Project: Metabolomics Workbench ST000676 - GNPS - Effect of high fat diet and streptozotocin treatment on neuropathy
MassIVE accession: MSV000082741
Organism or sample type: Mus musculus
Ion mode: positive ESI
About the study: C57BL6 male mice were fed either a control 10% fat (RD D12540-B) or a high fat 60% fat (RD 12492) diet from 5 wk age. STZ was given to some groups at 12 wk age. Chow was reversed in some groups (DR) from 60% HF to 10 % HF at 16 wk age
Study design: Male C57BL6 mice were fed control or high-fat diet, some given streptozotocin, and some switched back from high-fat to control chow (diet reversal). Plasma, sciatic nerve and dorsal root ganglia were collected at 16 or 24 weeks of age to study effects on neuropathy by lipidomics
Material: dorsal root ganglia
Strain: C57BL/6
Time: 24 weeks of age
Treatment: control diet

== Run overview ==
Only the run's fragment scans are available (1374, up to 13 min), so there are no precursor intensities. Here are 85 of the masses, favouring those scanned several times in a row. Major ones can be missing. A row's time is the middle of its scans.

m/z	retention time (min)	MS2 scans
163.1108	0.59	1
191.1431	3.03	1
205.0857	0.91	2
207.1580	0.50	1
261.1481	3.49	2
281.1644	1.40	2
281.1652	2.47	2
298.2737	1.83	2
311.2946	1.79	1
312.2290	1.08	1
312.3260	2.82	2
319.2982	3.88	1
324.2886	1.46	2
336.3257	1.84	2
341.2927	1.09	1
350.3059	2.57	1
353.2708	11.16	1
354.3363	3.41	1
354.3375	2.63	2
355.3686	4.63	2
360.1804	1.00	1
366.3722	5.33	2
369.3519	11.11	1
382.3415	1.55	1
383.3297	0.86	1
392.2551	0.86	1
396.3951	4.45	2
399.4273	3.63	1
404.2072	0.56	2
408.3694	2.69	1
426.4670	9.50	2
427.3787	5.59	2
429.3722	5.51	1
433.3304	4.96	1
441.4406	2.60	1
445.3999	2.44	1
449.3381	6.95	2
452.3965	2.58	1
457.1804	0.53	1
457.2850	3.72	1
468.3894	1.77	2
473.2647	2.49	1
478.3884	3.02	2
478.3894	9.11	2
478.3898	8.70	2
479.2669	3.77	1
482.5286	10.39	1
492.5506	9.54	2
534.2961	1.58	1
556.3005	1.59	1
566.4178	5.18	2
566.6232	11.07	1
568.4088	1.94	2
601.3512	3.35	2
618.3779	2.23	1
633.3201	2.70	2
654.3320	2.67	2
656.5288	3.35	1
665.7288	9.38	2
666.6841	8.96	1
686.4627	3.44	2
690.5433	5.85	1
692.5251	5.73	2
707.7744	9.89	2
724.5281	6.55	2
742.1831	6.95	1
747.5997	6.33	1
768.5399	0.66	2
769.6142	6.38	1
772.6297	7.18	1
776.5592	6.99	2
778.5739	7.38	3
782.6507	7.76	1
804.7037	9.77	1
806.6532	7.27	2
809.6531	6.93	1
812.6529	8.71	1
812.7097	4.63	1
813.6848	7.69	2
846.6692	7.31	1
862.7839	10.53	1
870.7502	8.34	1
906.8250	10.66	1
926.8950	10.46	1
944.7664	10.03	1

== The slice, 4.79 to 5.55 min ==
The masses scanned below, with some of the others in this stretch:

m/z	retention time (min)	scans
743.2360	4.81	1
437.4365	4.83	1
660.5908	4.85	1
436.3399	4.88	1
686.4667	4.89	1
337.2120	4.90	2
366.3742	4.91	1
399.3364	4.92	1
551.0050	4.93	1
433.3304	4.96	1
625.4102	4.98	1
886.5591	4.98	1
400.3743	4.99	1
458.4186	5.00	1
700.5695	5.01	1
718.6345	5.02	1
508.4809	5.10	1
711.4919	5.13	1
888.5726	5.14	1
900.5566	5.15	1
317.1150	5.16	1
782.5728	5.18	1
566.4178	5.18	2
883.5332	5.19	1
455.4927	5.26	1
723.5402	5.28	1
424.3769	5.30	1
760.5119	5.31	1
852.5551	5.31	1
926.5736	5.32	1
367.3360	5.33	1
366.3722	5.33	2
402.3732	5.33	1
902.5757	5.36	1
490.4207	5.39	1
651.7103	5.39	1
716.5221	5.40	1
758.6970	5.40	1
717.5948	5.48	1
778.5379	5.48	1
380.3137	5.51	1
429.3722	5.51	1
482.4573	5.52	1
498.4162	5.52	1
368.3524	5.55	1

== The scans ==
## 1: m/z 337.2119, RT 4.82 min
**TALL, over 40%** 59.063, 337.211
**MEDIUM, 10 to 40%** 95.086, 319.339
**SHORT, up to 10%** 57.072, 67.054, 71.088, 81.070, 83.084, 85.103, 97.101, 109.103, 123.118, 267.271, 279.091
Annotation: By mass alone: 123.118 C9H15+, 95.086 C7H11+, 81.070 C6H9+. No formula scored well. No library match.

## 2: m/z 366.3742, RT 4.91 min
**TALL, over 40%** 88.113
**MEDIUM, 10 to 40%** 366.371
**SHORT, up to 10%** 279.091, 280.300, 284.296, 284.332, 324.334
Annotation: Best ion formula, uncertain: C24H48NO+. This scan alone may not settle the call. (p = 0.85).
Candidates for C24H47NO [M+H]+, with the chance of each:
N-pentylnonadec-9-enamide, CCCCCCCCCC=CCCCCCCCC(=O)NCCCCC (11%)
not listed (89%)
Peaks:
366.371 C24H48NO+ precursor
88.113 C5H14N+

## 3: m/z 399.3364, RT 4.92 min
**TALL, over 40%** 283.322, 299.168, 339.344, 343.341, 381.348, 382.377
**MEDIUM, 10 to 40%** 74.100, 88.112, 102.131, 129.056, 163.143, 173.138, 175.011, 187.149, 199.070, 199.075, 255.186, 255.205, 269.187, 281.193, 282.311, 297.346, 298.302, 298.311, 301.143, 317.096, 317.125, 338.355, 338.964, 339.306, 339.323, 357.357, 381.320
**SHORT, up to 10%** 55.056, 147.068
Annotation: By mass alone: 163.143 C7H19N2O2+, 88.112 C5H14N+. No formula scored well. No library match.

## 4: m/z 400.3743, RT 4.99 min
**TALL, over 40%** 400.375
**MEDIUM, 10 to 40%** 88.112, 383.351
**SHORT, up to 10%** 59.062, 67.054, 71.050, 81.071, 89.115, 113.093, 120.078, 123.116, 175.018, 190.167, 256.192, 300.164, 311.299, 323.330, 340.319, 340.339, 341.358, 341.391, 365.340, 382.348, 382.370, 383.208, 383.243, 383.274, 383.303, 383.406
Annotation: By mass alone: 88.112 C5H14N+, 81.071 C6H9+, 71.050 C4H7O+, 67.054 C5H7+. No formula scored well. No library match.

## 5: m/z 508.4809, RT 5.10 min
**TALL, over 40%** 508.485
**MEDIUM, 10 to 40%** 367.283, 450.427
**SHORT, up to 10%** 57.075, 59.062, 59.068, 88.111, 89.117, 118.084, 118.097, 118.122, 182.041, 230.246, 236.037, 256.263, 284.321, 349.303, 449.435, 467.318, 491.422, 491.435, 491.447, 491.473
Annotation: By mass alone: 118.122 C6H16NO+, 118.097 C4H12N3O+, 88.111 C5H14N+, 59.062 C2H7N2+. No formula scored well. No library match.

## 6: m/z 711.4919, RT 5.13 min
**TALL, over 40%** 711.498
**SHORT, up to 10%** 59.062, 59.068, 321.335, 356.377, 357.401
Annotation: Best ion formula, uncertain: C38H73NaO8P+. This ion alone may not settle the call.

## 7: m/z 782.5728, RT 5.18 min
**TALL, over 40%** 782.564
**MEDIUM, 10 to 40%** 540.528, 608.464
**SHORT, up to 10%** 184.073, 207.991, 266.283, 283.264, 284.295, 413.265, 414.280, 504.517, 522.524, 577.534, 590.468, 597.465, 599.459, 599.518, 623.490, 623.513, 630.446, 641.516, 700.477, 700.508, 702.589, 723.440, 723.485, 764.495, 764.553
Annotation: Tentatively the lipid PC 34:1 (C42H82NO8P, [M+Na]+). This ion alone may not settle the call. (p = 0.60).
Peaks:
782.564 C42H82NNaO8P+ precursor
764.553 C42H80NNaO7P+ loss of H2O
590.468 C34H66NNaO3P+
522.524 C34H68NO2+
504.517 C34H66NO+
284.295 C18H38NO+
266.283 C18H36N+

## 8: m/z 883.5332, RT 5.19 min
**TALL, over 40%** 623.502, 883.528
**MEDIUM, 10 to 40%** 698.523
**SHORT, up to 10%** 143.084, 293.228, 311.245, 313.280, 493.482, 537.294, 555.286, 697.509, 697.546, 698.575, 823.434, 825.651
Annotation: C47H80O13P+; most likely C47H79O13P as [M+H]+. No structure assigned. (p = 0.81)

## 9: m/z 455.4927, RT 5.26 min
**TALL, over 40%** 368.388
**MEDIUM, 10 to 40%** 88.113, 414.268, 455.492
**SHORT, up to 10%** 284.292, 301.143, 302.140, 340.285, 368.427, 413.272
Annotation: Tentative formulas, best first: C29H63N2O+ 0.68. The first would be C29H62N2O as [M+H]+. If C29H63N2O+: assigned product ions: 368.388 C24H50NO+, 88.113 C5H14N+. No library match.

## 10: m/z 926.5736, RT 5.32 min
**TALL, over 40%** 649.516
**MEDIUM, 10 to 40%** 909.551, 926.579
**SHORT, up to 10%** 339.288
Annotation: C49H85NO13P+; most likely C49H81O13P as [M+NH4]+. No structure assigned. (p = 0.87). Class: Glycerophospholipids.
Peaks:
926.579 C49H85NO13P+ precursor
909.551 C49H82O13P+ loss of NH3

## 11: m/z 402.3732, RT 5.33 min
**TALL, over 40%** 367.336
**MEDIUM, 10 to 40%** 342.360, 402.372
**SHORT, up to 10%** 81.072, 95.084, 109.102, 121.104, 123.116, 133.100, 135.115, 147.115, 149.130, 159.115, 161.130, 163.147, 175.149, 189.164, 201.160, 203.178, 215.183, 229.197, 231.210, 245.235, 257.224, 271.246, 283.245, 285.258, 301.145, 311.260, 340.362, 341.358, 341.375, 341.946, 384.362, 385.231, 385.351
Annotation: The ion is C27H48NO+. (p = 1.00). Class: Steroids and steroid derivatives.
Peaks:
402.372 C27H48NO+ precursor
384.362 C27H46N+ loss of H2O
367.336 C27H43+ loss of H2O + NH3
285.258 C21H33+

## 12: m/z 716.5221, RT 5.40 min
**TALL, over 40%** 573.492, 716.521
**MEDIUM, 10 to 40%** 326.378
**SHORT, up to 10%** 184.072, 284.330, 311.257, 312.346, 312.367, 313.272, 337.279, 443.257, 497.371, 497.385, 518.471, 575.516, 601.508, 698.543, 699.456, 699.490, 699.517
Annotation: Best ion formula, uncertain: C37H76NNaO8P+. This ion alone may not settle the call. (p = 0.69).
Peaks:
716.521 C37H76NNaO8P+ precursor
575.516 C34H72O4P+
443.257 C21H41NaO6P+
326.378 C22H48N+

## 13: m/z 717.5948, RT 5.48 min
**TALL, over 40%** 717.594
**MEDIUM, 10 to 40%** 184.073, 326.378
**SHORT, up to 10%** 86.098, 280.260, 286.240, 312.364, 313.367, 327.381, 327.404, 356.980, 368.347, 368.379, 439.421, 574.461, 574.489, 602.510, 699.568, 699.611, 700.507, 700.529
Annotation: C40H82N2O6P+; most likely C40H81N2O6P as [M+H]+. No structure assigned. (p = 0.94). Class: Sphingolipids.
Peaks:
717.594 C40H82N2O6P+ precursor
326.378 C22H48N+
312.364 C21H46N+
184.073 C5H15NO4P+

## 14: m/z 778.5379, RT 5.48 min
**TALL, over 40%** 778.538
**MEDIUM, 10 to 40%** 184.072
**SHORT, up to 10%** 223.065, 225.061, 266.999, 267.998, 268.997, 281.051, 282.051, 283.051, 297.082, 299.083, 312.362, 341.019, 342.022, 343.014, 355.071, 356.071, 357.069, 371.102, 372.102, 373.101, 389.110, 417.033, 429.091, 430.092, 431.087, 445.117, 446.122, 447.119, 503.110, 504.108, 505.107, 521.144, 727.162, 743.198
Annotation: Fragments are those of a phosphatidylcholine. Mass fits PC 36:6, C44H76NO8P, as [M+H]+.
Peaks:
778.538 C44H77NO8P+ precursor
371.102 C20H20O5P+
355.071 C19H16O5P+
283.051 C16H12O3P+

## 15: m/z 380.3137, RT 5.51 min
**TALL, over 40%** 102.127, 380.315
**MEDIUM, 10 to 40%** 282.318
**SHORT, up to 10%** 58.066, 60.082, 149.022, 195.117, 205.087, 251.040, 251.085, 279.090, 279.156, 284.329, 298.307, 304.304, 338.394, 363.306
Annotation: By mass alone: 102.127 C6H16N+. Tentative formulas, best first: C23H42NO3+ 0.37. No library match.

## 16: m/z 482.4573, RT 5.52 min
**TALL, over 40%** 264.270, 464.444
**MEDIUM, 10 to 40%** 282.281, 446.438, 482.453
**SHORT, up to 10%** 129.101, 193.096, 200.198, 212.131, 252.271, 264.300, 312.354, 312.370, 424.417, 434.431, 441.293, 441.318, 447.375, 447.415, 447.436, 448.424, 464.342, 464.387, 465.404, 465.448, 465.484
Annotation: The fragments point to ceramide: Cer 18:1;O2/12:0, C30H59NO3, [M+H]+. Double-bond positions are not determined.
Peaks:
482.453 C30H60NO3+ precursor
464.444 C30H58NO2+ loss of H2O
446.438 C30H56NO+ loss of 2 H2O
282.281 C18H36NO+
264.270 C18H34N+

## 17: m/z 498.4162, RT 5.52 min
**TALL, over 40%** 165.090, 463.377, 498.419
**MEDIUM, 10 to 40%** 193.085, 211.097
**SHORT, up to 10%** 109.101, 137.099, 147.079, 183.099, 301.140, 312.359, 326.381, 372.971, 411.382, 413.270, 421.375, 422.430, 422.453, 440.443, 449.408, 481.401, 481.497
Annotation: C29H56NO5+; most likely C29H52O5 as [M+NH4]+. No structure assigned. (p = 0.98).
Peaks:
498.419 C29H56NO5+ precursor
463.377 C29H51O4+ loss of H2O + NH3
211.097 C11H15O4+
193.085 C11H13O3+
165.090 C10H13O2+

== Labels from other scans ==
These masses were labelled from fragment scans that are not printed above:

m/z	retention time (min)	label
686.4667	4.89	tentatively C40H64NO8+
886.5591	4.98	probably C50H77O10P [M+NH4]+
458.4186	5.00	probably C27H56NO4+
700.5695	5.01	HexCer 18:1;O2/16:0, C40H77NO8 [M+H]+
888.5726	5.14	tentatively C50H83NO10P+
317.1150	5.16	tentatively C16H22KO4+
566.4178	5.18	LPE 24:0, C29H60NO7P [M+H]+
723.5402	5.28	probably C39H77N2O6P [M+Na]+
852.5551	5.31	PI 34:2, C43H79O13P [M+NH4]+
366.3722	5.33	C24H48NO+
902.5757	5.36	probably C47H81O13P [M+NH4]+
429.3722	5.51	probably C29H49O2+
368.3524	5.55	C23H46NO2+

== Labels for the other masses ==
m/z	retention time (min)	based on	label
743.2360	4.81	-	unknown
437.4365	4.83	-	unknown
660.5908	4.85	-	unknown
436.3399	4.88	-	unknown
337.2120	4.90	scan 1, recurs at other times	unknown (perhaps background, or a peak's tail)
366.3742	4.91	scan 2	tentatively C24H48NO+
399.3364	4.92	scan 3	unknown
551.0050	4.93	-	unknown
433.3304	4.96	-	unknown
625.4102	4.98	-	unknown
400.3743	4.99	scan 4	unknown
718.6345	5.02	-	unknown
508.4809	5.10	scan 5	unknown
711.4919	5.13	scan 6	tentatively C38H73NaO8P+
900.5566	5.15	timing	probably [M+NH4]+ of the molecule that gives 883.5332 (C47H79O13P)
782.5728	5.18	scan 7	tentatively PC 34:1, C42H82NO8P [M+Na]+
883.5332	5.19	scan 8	probably C47H79O13P [M+H]+
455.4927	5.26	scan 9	unknown
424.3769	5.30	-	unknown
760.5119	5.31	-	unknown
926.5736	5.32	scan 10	probably C49H81O13P [M+NH4]+
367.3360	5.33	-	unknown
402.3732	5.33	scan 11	C27H48NO+
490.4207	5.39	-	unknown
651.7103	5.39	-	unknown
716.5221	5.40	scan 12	tentatively C37H76NNaO8P+
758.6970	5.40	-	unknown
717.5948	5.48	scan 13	probably C40H81N2O6P [M+H]+
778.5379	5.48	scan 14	PC 36:6, C44H76NO8P [M+H]+
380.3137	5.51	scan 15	unknown
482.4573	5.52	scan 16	Cer 18:1;O2/12:0, C30H59NO3 [M+H]+
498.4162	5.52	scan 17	probably C29H52O5 [M+NH4]+

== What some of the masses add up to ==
- At 5.19 min, 2 masses probably come from one molecule, C47H79O13P: 883.5332 [M+H]+ and 900.5566 [M+NH4]+.